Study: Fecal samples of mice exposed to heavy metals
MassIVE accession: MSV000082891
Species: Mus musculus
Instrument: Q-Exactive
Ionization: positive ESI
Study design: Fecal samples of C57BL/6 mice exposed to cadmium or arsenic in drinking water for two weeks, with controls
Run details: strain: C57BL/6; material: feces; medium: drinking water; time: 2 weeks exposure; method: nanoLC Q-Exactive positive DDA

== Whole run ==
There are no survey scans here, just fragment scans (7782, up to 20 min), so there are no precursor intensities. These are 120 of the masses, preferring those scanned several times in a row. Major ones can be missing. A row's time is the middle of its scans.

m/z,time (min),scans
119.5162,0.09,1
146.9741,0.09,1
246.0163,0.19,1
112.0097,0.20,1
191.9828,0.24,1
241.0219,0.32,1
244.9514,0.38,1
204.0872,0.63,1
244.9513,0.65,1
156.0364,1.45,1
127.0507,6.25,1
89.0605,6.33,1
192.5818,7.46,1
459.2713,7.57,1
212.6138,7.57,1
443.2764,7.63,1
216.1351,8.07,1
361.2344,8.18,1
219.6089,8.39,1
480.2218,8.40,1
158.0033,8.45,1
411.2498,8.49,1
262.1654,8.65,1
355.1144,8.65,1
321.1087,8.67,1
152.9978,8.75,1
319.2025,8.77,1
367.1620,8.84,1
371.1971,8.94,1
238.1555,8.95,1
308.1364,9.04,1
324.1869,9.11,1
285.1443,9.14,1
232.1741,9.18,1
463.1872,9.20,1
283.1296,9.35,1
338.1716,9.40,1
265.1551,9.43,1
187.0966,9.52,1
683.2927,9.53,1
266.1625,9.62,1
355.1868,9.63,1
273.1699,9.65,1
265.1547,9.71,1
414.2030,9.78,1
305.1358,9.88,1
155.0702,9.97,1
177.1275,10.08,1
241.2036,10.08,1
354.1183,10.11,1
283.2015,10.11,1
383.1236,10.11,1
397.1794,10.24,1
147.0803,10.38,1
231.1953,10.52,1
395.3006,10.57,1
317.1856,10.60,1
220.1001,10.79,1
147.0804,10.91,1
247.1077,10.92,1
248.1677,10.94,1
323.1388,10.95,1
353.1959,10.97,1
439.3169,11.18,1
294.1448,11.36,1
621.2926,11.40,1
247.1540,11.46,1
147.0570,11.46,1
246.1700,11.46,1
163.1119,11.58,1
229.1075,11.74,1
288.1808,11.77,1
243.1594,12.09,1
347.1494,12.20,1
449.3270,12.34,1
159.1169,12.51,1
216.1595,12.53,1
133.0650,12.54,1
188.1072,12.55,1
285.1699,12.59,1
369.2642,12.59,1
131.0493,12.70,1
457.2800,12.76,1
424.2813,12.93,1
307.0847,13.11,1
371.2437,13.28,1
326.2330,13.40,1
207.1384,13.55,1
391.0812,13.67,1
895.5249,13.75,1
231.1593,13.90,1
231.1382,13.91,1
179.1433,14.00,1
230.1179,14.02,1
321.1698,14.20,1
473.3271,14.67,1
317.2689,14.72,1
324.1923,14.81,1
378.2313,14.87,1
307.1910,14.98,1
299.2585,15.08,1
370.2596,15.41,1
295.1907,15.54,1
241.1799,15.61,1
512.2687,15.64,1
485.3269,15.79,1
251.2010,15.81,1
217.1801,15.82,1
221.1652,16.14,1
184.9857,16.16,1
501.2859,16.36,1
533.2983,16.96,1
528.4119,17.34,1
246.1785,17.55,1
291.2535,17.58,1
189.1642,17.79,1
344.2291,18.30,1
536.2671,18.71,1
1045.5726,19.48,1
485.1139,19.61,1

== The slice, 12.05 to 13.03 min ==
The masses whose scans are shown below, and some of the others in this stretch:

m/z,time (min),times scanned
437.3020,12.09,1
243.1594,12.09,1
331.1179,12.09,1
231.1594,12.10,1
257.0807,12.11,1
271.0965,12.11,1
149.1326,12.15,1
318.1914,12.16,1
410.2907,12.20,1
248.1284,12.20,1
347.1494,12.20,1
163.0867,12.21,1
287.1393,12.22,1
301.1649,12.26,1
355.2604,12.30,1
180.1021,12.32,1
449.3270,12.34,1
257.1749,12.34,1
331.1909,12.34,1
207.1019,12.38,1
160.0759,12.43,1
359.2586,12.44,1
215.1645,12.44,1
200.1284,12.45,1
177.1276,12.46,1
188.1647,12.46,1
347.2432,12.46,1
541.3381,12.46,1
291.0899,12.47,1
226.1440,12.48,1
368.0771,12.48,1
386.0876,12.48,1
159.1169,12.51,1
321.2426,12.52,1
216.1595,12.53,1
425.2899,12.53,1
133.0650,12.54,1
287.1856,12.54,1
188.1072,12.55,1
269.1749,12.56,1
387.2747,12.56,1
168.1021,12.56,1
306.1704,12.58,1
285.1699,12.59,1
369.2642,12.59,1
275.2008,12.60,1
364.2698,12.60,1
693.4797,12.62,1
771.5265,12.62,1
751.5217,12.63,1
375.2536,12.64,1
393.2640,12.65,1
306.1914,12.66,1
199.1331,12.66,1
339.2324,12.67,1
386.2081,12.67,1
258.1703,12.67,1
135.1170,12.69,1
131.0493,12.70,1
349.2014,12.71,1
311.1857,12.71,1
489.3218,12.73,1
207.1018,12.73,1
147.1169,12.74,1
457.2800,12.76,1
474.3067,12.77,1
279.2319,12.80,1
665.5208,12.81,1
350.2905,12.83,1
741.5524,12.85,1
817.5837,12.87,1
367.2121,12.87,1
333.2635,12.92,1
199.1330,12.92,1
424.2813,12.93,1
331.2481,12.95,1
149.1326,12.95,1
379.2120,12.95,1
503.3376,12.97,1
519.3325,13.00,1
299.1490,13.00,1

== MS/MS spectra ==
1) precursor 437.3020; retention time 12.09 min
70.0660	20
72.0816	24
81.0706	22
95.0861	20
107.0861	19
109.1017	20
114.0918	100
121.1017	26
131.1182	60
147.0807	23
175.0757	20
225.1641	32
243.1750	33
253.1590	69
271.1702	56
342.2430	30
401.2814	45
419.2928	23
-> Likely formula C24H40N2O5 ([M+H]+, ion C24H41N2O5+). (p = 0.94).
Annotated peaks:
70.0660 C4H8N+
72.0816 C4H10N+
81.0706 C6H9+
95.0861 C7H11+
107.0861 C8H11+
109.1017 C8H13+
114.0918 C6H12NO+
121.1017 C9H13+
131.1182 C6H15N2O+
147.0807 C10H11O+
175.0757 C11H11O2+
225.1641 C17H21+
243.1750 C17H23O+ (loss of C7H18N2O4)
342.2430 C22H32NO2+
401.2814 C24H37N2O3+ (loss of 2 H2O)
419.2928 C24H39N2O4+ (loss of H2O)

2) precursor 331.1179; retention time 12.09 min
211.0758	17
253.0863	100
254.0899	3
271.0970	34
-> Likely formula C18H18O6 ([M+H]+, ion C18H19O6+). (p = 0.90).
Annotated peaks:
211.0758 C14H11O2+ (loss of C4H8O4)
253.0863 C16H13O3+ (loss of C2H6O3)
271.0970 C16H15O4+ (loss of C2H4O2)

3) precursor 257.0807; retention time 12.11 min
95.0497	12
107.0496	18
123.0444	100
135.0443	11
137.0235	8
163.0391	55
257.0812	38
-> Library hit: Dihydrodaidzein; C15H12O4; [M+H]+; O=C1c2ccc(O)cc2OCC1c1ccc(O)cc1. Belongs to Isoflavonoids.
Annotated peaks:
95.0497 C6H7O+ (loss of C9H6O3)
107.0496 C7H7O+ (loss of C8H6O3)
123.0444 C7H7O2+ (loss of C8H6O2)
135.0443 C8H7O2+ (loss of C7H6O2)
137.0235 C7H5O3+ (loss of C8H8O)
163.0391 C9H7O3+ (loss of C6H6O)
257.0812 precursor

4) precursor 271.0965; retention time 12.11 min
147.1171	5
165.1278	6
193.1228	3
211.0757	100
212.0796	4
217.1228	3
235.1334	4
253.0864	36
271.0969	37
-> Ion formula probably C16H15O4+. (p = 0.77).
Annotated peaks:
211.0757 C14H11O2+ (loss of C2H4O2)
253.0864 C16H13O3+ (loss of H2O)
271.0969 precursor

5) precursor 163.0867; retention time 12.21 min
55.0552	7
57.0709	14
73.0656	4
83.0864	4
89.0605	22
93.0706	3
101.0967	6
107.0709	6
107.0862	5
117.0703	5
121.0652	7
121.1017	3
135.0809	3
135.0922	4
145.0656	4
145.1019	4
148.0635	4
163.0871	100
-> Ion formula probably C9H11N2O+.

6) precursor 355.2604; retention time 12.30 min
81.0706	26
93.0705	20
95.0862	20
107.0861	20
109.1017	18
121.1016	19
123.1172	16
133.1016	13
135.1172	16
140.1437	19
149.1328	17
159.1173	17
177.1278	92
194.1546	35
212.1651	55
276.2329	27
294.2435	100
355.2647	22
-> Small ions: 159.1173 C12H15+, 149.1328 C11H17+, 140.1437 C9H18N+, 135.1172 C10H15+, 133.1016 C10H13+, 123.1172 C9H15+, 121.1016 C9H13+, 109.1017 C8H13+, 107.0861 C8H11+, 95.0862 C7H11+, 93.0705 C7H9+, 81.0706 C6H9+. Tentative formulas, best first: C19H35N2O4+, score 0.40.

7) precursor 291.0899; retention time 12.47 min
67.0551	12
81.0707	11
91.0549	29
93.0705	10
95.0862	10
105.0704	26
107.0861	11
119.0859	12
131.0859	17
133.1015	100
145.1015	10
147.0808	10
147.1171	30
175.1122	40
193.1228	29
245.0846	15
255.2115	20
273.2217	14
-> Likely formula C12H18O6S ([M+H]+, ion C12H19O6S+). (p = 0.76).
Annotated peaks:
67.0551 C5H7+
81.0707 C6H9+
91.0549 C7H7+
93.0705 C7H9+ (loss of C5H10O6S)
95.0862 C7H11+ (loss of C5H8O6S)
105.0704 C8H9+ (loss of C4H10O6S)
107.0861 C8H11+ (loss of C4H8O6S)
119.0859 C9H11+ (loss of C3H8O6S)
131.0859 C10H11+
133.1015 C10H13+ (loss of C2H6O6S)
145.1015 C11H13+
147.0808 C10H11O+
147.1171 C11H15+ (loss of CH4O6S)
193.1228 C12H17O2+ (loss of H2O4S)
245.0846 C11H17O4S+ (loss of CH2O2)

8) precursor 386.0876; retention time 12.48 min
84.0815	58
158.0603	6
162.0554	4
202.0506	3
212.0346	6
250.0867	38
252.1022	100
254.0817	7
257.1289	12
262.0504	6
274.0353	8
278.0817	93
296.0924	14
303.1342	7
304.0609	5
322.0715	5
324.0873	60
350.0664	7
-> Ion formula C19H16NO8+; adduct and structure open. (p = 0.99).
Annotated peaks:
158.0603 C10H8NO+
162.0554 C9H8NO2+
250.0867 C16H12NO2+ (loss of C3H4O6)
252.1022 C16H14NO2+ (loss of C3H2O6)
254.0817 C15H12NO3+ (loss of C4H4O5)
274.0353 C13H8NO6+ (loss of C6H8O2)
278.0817 C17H12NO3+ (loss of C2H4O5)
296.0924 C17H14NO4+ (loss of C2H2O4)
304.0609 C18H10NO4+
322.0715 C18H12NO5+ (loss of CH2O2 + H2O)
324.0873 C18H14NO5+ (loss of CH2O3)
350.0664 C19H12NO6+ (loss of 2 H2O)

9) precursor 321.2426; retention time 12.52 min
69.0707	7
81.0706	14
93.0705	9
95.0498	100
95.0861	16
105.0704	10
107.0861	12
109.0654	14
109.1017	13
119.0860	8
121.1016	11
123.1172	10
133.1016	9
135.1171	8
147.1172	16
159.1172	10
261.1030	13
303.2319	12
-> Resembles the [M+H]+ spectrum of FA 18:3 methyl ester (m/z 293.2475); the precursor differs by +CO. 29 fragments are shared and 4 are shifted. So [M+H]+ of C20H32O3. The link is tentative.
Annotated peaks:
69.0707 C5H9+
81.0706 C6H9+
93.0705 C7H9+
95.0498 C6H7O+
95.0861 C7H11+
105.0704 C8H9+
107.0861 C8H11+
109.0654 C7H9O+
109.1017 C8H13+
119.0860 C9H11+
121.1016 C9H13+
123.1172 C9H15+ (loss of C11H18O3)
133.1016 C10H13+ (loss of C10H20O3)
135.1171 C10H15+ (loss of C10H18O3)
147.1172 C11H15+ (loss of C9H18O3)
159.1172 C12H15+ (loss of C8H18O3)

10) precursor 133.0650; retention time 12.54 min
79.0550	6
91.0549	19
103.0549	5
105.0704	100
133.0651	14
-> Ion formula C9H9O+; adduct and structure open. (p = 1.00).
Annotated peaks:
79.0550 C6H7+ (loss of C3H2O)
91.0549 C7H7+ (loss of C2H2O)
103.0549 C8H7+ (loss of CH2O)
105.0704 C8H9+ (loss of CO)
133.0651 precursor

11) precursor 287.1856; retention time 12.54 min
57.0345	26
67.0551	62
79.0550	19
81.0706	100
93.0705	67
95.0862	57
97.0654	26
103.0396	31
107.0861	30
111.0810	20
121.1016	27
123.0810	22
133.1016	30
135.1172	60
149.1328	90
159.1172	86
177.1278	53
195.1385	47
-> Ion formula C15H27O5+; adduct and structure open. (p = 0.97).
Annotated peaks:
57.0345 C3H5O+
67.0551 C5H7+
79.0550 C6H7+
81.0706 C6H9+
93.0705 C7H9+ (loss of C8H18O5)
95.0862 C7H11+ (loss of C8H16O5)
97.0654 C6H9O+ (loss of C9H18O4)
103.0396 C4H7O3+ (loss of C11H20O2)
107.0861 C8H11+ (loss of C7H16O5)
111.0810 C7H11O+ (loss of C8H16O4)
121.1016 C9H13+ (loss of C6H14O5)
123.0810 C8H11O+ (loss of C7H16O4)
133.1016 C10H13+
135.1172 C10H15+ (loss of C5H12O5)
149.1328 C11H17+ (loss of C4H10O5)
159.1172 C12H15+
177.1278 C12H17O+
195.1385 C12H19O2+ (loss of C3H8O3)

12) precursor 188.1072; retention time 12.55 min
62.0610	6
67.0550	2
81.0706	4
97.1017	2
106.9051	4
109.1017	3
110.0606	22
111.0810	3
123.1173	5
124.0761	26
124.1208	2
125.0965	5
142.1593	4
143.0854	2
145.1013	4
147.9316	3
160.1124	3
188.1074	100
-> Ion formula C12H14NO+; adduct and structure open. (p = 0.95).
Annotated peaks:
62.0610 C2H8NO+ (loss of C10H6)
67.0550 C5H7+ (loss of C7H7NO)
81.0706 C6H9+ (loss of C6H5NO)
110.0606 C6H8NO+ (loss of C6H6)
111.0810 C7H11O+ (loss of C5H3N)
124.0761 C7H10NO+ (loss of C5H4)
143.0854 C11H11+ (loss of CH3NO)
145.1013 C11H13+ (loss of HNCO)
160.1124 C11H14N+ (loss of CO)
188.1074 precursor

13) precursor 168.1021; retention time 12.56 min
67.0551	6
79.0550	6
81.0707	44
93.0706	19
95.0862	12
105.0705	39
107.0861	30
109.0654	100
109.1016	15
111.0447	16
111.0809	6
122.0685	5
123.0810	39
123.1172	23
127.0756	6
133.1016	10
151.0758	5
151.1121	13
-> Ion formula C9H14NO2+; adduct and structure open. (p = 1.00).
Structure candidates, most likely first:
0.08 Azaspirodecanedione, O=C1CC2(CCCC2)CC(=O)N1 as [M+H]+
0.06 Hydrocinnamic acid, O=C(O)CCc1ccccc1 as [M+NH4]+
0.03 2,5-Dihydrophenylalanine, NC(CC1=CCC=CC1)C(=O)O as [M+H]+
0.83 other
Annotated peaks:
67.0551 C5H7+ (loss of C4H7NO2)
79.0550 C6H7+ (loss of C3H7NO2)
81.0707 C6H9+ (loss of C3H5NO2)
93.0706 C7H9+ (loss of C2H5NO2)
95.0862 C7H11+ (loss of C2H3NO2)
105.0705 C8H9+ (loss of CH5NO2)
107.0861 C8H11+ (loss of CH3NO2)
109.0654 C7H9O+ (loss of C2H5NO)
109.1016 C8H13+ (loss of CHNO2)
111.0447 C6H7O2+ (loss of C3H7N)
111.0809 C7H11O+ (loss of C2H3NO)
123.0810 C8H11O+ (loss of CH3NO)
127.0756 C7H11O2+ (loss of C2H3N)
151.0758 C9H11O2+ (loss of NH3)

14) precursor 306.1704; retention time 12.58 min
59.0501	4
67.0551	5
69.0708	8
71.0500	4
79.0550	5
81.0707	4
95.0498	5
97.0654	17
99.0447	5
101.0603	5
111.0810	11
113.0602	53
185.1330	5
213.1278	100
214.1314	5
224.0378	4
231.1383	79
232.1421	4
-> Ion formula C17H24NO4+; adduct and structure open. (p = 1.00).
Annotated peaks:
67.0551 C5H7+
69.0708 C5H9+
79.0550 C6H7+
95.0498 C6H7O+
97.0654 C6H9O+
99.0447 C5H7O2+
101.0603 C5H9O2+
111.0810 C7H11O+ (loss of C10H13NO3)
113.0602 C6H9O2+ (loss of C11H15NO2)
185.1330 C14H17+ (loss of C3H7NO4)
213.1278 C15H17O+ (loss of C2H7NO3)
231.1383 C15H19O2+ (loss of C2H5NO2)

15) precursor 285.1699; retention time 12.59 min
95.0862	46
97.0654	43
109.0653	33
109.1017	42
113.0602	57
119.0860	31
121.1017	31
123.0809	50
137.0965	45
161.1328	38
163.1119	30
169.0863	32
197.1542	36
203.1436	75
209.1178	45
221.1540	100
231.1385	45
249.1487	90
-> Ion formula C15H25O5+; adduct and structure open. (p = 1.00).
Annotated peaks:
95.0862 C7H11+ (loss of C8H14O5)
97.0654 C6H9O+ (loss of C9H16O4)
109.0653 C7H9O+ (loss of C8H16O4)
109.1017 C8H13+ (loss of C7H12O5)
113.0602 C6H9O2+ (loss of C9H16O3)
119.0860 C9H11+ (loss of C6H14O5)
121.1017 C9H13+ (loss of C6H12O5)
123.0809 C8H11O+ (loss of C7H14O4)
137.0965 C9H13O+ (loss of C6H12O4)
161.1328 C12H17+ (loss of C3H8O5)
163.1119 C11H15O+ (loss of C4H10O4)
169.0863 C9H13O3+ (loss of C6H12O2)
197.1542 C12H21O2+ (loss of C3H4O3)
203.1436 C14H19O+
209.1178 C12H17O3+ (loss of C3H8O2)
221.1540 C14H21O2+ (loss of CH2O2 + H2O)
231.1385 C15H19O2+ (loss of 3 H2O)
249.1487 C15H21O3+ (loss of 2 H2O)

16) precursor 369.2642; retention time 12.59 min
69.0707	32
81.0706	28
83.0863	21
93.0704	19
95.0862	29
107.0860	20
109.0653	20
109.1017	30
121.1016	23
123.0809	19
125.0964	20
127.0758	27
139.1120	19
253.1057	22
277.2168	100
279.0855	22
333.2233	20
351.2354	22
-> Ion formula C21H37O5+; adduct and structure open. (p = 0.93).
Annotated peaks:
69.0707 C5H9+
81.0706 C6H9+
83.0863 C6H11+
93.0704 C7H9+
95.0862 C7H11+
107.0860 C8H11+
109.0653 C7H9O+
109.1017 C8H13+
121.1016 C9H13+
123.0809 C8H11O+
125.0964 C8H13O+
127.0758 C7H11O2+
139.1120 C9H15O+
277.2168 C18H29O2+ (loss of C3H8O3)

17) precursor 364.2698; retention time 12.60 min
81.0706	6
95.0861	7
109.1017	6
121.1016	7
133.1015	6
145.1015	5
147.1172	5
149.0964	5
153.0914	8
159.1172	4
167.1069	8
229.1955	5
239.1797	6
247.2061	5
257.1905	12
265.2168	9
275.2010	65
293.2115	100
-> Likely formula C18H34O6 ([M+NH4]+, ion C18H38NO6+). (p = 0.99). Likely class: Fatty Acyls.
Annotated peaks:
81.0706 C6H9+
95.0861 C7H11+
109.1017 C8H13+
121.1016 C9H13+
133.1015 C10H13+
145.1015 C11H13+
147.1172 C11H15+
149.0964 C10H13O+
153.0914 C9H13O2+
159.1172 C12H15+
167.1069 C10H15O2+
229.1955 C17H25+
247.2061 C17H27O+
265.2168 C17H29O2+
275.2010 C18H27O2+
293.2115 C18H29O3+

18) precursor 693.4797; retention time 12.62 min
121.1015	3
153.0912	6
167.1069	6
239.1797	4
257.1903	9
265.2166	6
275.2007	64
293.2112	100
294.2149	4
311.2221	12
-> Appears at about the same time as scan 17, and the two masses fit one molecule, C18H34O6, as [M+NH4]+ there and [2M+H]+ here. The ion is then C36H69O12+.
Structure candidates for C18H34O6 [2M+H]+, most likely first:
0.20 Phloionic acid, O=C(O)CCCCCCCC(O)C(O)CCCCCCCC(=O)O
0.80 other
Annotated peaks:
153.0912 C9H13O2+
167.1069 C10H15O2+
239.1797 C18H23+
257.1903 C18H25O+
265.2166 C17H29O2+
275.2007 C18H27O2+
293.2112 C18H29O3+
311.2221 C18H31O4+

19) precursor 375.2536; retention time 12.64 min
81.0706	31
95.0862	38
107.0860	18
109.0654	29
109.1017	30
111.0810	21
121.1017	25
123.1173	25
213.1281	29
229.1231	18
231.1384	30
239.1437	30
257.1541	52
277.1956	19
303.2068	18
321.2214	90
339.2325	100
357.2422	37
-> Ion formula C23H35O4+; adduct and structure open. (p = 1.00). Likely class: Steroids and steroid derivatives.
Structure candidates, most likely first:
0.40 CC(CC(=O)O)C1CCC2C3C(=O)CC4CC(O)CCC4(C)C3CC(O)C12C as [M+H-H2O]+
0.07 CC12CCC(O)CC1CCC1C2CC(O)C2(C)C(C3=CC(=O)OC3)CCC12 as [M+H]+
0.04 Digitoxigenin, CC12CCC(O)CC1CCC1C2CCC2(C)C(C3=CC(=O)OC3)CCC12O as [M+H]+
0.03 CC12CCC(O)CC1CC(=O)C1C2CC(O)C2(C)C(CCCC(=O)O)CCC12 as [M+H-H2O]+
0.46 other
Annotated peaks:
81.0706 C6H9+
95.0862 C7H11+
107.0860 C8H11+
109.0654 C7H9O+
109.1017 C8H13+
111.0810 C7H11O+
121.1017 C9H13+
123.1173 C9H15+
213.1281 C15H17O+ (loss of C8H18O3)
229.1231 C15H17O2+ (loss of C8H18O2)
231.1384 C15H19O2+ (loss of C8H16O2)
257.1541 C17H21O2+ (loss of C6H14O2)
277.1956 C21H25+
321.2214 C23H29O+ (loss of 3 H2O)
339.2325 C23H31O2+ (loss of 2 H2O)

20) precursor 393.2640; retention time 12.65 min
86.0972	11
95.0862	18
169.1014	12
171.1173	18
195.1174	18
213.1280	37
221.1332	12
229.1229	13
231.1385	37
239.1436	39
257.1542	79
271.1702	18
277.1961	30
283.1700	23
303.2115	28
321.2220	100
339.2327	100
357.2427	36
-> Mass differences fit 3 H2O to 339.2327. Small ions: 171.1173 C13H15+, 169.1014 C13H13+, 95.0862 C7H11+, 86.0972 C5H12N+.

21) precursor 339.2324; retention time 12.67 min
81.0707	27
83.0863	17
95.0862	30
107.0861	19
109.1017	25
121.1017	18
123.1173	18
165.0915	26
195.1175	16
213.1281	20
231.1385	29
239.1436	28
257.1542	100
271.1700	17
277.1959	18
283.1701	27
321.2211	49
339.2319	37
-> Ion formula C23H31O2+; adduct and structure open. (p = 0.95).
Structure candidates for C23H34O4 [M+H-2H2O]+, most likely first:
0.11 Calcitroate, C=C1C(=CC=C2CCCC3(C)C2CCC3C(C)CC(=O)O)CC(O)CC1O
0.07 CC(CC(=O)O)C1CCC2C3C(=O)CC4CC(=O)CCC4(C)C3CCC12C
0.05 CC12CCCCC1CC(=O)C1C2CC(=O)C2(C)C(CCCC(=O)O)CCC12
0.05 Digitoxigenin, CC12CCC(O)CC1CCC1C2CCC2(C)C(C3=CC(=O)OC3)CCC12O
0.72 other
Annotated peaks:
81.0707 C6H9+
83.0863 C6H11+
95.0862 C7H11+
107.0861 C8H11+
109.1017 C8H13+
121.1017 C9H13+
123.1173 C9H15+
165.0915 C10H13O2+ (loss of C13H18)
195.1175 C15H15+ (loss of C8H16O2)
213.1281 C15H17O+ (loss of C8H14O)
231.1385 C15H19O2+ (loss of C8H12)
239.1436 C17H19O+ (loss of C6H12O)
257.1542 C17H21O2+ (loss of C6H10)
271.1700 C18H23O2+ (loss of C5H8)
277.1959 C21H25+ (loss of C2H6O2)
283.1701 C19H23O2+ (loss of C4H8)
339.2319 precursor

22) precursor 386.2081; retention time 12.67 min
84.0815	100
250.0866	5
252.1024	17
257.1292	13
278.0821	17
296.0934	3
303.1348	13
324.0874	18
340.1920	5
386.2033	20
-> Ion formula probably C21H28N3O4+. (p = 0.59).
Structure candidates for C21H27N3O4 [M+H]+, most likely first:
0.14 Cc1cc(CN2C(=O)COc3cc(CCCOC4CCNCC4)ccc32)no1
0.86 other
Annotated peaks:
84.0815 C5H10N+
252.1024 C16H14NO2+ (loss of C5H14N2O2)
257.1292 C15H17N2O2+ (loss of C6H11NO2)
303.1348 C16H19N2O4+ (loss of C5H9N)

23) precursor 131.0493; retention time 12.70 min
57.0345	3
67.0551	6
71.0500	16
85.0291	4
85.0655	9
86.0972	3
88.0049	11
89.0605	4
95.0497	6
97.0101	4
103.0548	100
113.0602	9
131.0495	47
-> Ion formula C9H7O+; adduct and structure open. (p = 1.00).
Annotated peaks:
103.0548 C8H7+ (loss of CO)
131.0495 precursor

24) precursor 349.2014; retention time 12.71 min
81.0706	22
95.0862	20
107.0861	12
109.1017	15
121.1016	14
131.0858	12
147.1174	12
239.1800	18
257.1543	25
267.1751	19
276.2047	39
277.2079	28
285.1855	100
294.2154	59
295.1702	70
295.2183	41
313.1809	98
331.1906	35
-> Ion formula C20H29O5+; adduct and structure open. (p = 1.00).
Annotated peaks:
81.0706 C6H9+
95.0862 C7H11+
107.0861 C8H11+
109.1017 C8H13+
121.1016 C9H13+
131.0858 C10H11+
147.1174 C11H15+
239.1800 C18H23+ (loss of C2H6O5)
257.1543 C17H21O2+ (loss of C3H8O3)
267.1751 C19H23O+
285.1855 C19H25O2+ (loss of CH2O2 + H2O)
295.1702 C20H23O2+ (loss of 3 H2O)
313.1809 C20H25O3+ (loss of 2 H2O)
331.1906 C20H27O4+ (loss of H2O)

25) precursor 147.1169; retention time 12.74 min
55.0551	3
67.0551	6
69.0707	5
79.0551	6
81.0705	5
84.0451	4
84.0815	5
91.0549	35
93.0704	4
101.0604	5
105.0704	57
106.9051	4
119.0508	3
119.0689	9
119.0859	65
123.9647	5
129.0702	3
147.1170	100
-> Ion formula C11H15+; adduct and structure open. (p = 1.00).
Annotated peaks:
55.0551 C4H7+ (loss of C7H8)
67.0551 C5H7+ (loss of C6H8)
69.0707 C5H9+ (loss of C6H6)
79.0551 C6H7+ (loss of C5H8)
81.0705 C6H9+ (loss of C5H6)
91.0549 C7H7+ (loss of C4H8)
93.0704 C7H9+ (loss of C4H6)
105.0704 C8H9+ (loss of C3H6)
119.0859 C9H11+ (loss of C2H4)
147.1170 precursor

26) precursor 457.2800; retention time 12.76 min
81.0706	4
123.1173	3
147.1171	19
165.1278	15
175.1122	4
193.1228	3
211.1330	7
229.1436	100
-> Ion formula C24H41O8+; adduct and structure open. (p = 1.00). Likely class: Fatty Acyls.
Annotated peaks:
147.1171 C11H15+
165.1278 C11H17O+
211.1330 C12H19O3+
229.1436 C12H21O4+

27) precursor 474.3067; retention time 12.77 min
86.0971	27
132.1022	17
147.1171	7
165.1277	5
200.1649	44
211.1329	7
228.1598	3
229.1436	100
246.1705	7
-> Ion formula probably C24H44NO8+. (p = 0.60).
Annotated peaks:
86.0971 C5H12N+
132.1022 C6H14NO2+
147.1171 C11H15+
165.1277 C11H17O+
200.1649 C11H22NO2+
211.1329 C12H19O3+
229.1436 C12H21O4+
246.1705 C12H24NO4+

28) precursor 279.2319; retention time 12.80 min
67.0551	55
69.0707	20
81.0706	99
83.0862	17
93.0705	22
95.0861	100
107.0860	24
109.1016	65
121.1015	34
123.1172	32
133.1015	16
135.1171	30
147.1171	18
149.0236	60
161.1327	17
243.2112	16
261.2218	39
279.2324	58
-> C18H30O2, seen as [M+H]+: FA 18:3. Compound class: fatty acid.
Annotated peaks:
67.0551 C5H7+
69.0707 C5H9+
81.0706 C6H9+ (loss of C12H22O2)
83.0862 C6H11+ (loss of C12H20O2)
93.0705 C7H9+ (loss of C11H22O2)
95.0861 C7H11+ (loss of C11H20O2)
107.0860 C8H11+ (loss of C10H20O2)
109.1016 C8H13+ (loss of C10H18O2)
121.1015 C9H13+ (loss of C9H18O2)
123.1172 C9H15+ (loss of C9H16O2)
133.1015 C10H13+ (loss of C8H18O2)
135.1171 C10H15+ (loss of C8H16O2)
147.1171 C11H15+ (loss of C7H16O2)
161.1327 C12H17+ (loss of C6H14O2)
261.2218 C18H29O+ (loss of H2O)
279.2324 precursor

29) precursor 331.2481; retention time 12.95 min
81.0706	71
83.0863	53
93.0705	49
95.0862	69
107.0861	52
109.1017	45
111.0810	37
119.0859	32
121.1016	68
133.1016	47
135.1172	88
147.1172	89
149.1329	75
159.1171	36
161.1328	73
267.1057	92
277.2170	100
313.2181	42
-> Ion formula probably C18H35O5+. (p = 0.86).
Annotated peaks:
81.0706 C6H9+
83.0863 C6H11+
93.0705 C7H9+
95.0862 C7H11+
107.0861 C8H11+
109.1017 C8H13+
111.0810 C7H11O+
119.0859 C9H11+
121.1016 C9H13+
133.1016 C10H13+
135.1172 C10H15+
147.1172 C11H15+
149.1329 C11H17+
159.1171 C12H15+
161.1328 C12H17+
277.2170 C18H29O2+ (loss of 3 H2O)

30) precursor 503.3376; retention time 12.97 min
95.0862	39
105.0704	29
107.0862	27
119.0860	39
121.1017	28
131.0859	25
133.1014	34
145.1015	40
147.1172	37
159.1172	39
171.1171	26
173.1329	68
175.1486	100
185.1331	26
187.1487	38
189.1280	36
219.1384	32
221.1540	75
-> [M+H]+ of C30H46O6; a weak lead is ilexgeninA, CC1CCC2(C(=O)O)CCC3(C)C(=CCC4C5(C)CCC(O)C(C)(C(=O)O)C5CCC43C)C2C1(C)O or something close to it. (p = 0.54). Likely class: Prenol lipids.
Annotated peaks:
95.0862 C7H11+
105.0704 C8H9+
107.0862 C8H11+
119.0860 C9H11+
121.1017 C9H13+
131.0859 C10H11+
133.1014 C10H13+
145.1015 C11H13+
147.1172 C11H15+
159.1172 C12H15+
171.1171 C13H15+
173.1329 C13H17+
175.1486 C13H19+
185.1331 C14H17+
187.1487 C14H19+
189.1280 C13H17O+
219.1384 C14H19O2+
221.1540 C14H21O2+

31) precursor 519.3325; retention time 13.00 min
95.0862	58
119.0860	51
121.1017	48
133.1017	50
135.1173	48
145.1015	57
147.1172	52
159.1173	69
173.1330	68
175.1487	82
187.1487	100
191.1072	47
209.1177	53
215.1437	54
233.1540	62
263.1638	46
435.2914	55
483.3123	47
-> Ion formula probably C30H47O7+. (p = 0.88).
Annotated peaks:
95.0862 C7H11+
119.0860 C9H11+
121.1017 C9H13+
133.1017 C10H13+
135.1173 C10H15+
145.1015 C11H13+
147.1172 C11H15+
159.1173 C12H15+
173.1330 C13H17+
175.1487 C13H19+
187.1487 C14H19+
191.1072 C12H15O2+
209.1177 C12H17O3+
215.1437 C15H19O+
233.1540 C15H21O2+
435.2914 C29H39O3+
483.3123 C30H43O5+ (loss of 2 H2O)

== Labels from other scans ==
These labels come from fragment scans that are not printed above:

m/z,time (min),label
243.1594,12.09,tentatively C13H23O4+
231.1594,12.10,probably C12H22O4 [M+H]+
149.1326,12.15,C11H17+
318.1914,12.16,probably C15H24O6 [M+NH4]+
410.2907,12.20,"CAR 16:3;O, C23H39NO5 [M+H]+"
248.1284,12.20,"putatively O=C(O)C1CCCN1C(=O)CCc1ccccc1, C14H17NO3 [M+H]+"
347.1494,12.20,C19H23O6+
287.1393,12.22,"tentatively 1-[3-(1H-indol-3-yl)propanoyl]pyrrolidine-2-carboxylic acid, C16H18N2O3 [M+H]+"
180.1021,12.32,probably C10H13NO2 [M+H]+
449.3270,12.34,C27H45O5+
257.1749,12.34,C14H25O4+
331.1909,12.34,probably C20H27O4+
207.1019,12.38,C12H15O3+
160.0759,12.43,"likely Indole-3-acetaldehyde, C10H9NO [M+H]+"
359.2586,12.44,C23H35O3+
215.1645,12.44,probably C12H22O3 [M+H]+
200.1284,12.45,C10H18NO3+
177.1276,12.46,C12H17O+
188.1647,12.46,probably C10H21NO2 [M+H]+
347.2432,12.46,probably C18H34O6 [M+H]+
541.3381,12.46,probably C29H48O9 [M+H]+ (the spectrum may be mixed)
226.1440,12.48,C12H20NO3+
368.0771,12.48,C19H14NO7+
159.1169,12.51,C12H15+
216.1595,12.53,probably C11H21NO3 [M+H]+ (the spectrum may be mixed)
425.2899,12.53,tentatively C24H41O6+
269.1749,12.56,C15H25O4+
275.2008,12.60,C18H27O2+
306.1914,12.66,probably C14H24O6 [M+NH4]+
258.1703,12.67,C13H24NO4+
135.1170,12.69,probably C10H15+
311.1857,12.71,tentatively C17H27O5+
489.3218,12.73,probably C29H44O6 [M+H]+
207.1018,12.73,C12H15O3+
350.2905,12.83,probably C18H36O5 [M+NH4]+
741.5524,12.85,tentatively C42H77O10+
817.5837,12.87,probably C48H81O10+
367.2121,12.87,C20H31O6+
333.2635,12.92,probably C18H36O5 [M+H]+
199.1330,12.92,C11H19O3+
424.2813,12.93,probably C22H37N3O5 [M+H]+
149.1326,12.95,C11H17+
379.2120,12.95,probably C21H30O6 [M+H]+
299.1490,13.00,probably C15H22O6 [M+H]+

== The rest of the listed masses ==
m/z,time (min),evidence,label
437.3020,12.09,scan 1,probably C24H40N2O5 [M+H]+
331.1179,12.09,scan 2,probably C18H18O6 [M+H]+
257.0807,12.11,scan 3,"putatively Dihydrodaidzein, C15H12O4 [M+H]+"
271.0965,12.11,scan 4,tentatively C16H15O4+
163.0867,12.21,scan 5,tentatively C9H11N2O+
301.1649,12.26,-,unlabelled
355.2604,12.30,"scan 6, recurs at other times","unlabelled (perhaps background, or a peak's tail)"
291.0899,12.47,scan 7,probably C12H18O6S [M+H]+
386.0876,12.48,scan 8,C19H16NO8+
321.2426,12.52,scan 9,probably C20H32O3 [M+H]+
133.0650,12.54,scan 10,C9H9O+
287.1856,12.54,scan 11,C15H27O5+
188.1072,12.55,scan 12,C12H14NO+
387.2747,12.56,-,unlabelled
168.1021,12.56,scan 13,C9H14NO2+
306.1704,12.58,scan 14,C17H24NO4+
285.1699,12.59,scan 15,C15H25O5+
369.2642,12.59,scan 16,C21H37O5+
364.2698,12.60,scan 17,probably C18H34O6 [M+NH4]+
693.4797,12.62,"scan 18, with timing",probably [2M+H]+ of the molecule that gives 364.2698 (C18H34O6)
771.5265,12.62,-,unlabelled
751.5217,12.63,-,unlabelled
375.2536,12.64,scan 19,C23H35O4+
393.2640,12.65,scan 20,unlabelled
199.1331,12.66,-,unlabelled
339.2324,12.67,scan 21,C23H31O2+
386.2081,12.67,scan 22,tentatively C21H28N3O4+
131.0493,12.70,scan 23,C9H7O+
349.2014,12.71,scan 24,C20H29O5+
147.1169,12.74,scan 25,C11H15+
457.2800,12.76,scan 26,C24H41O8+
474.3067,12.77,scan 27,tentatively C24H44NO8+
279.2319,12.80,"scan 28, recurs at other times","putatively FA 18:3, C18H30O2 [M+H]+ (perhaps background, or a peak's tail)"
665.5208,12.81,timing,probably [2M+H]+ of the molecule that gives 350.2905 (C18H36O5)
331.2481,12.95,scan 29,tentatively C18H35O5+
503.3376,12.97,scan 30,"tentatively ilexgeninA or an isomer, C30H46O6 [M+H]+"
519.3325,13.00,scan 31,tentatively C30H47O7+

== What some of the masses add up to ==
- At 12.60 min, 2 masses probably come from one molecule, C18H34O6: 364.2698 [M+NH4]+ and 693.4797 [2M+H]+.
- At 12.83 min, 2 masses probably come from one molecule, C18H36O5: 350.2905 [M+NH4]+ and 665.5208 [2M+H]+.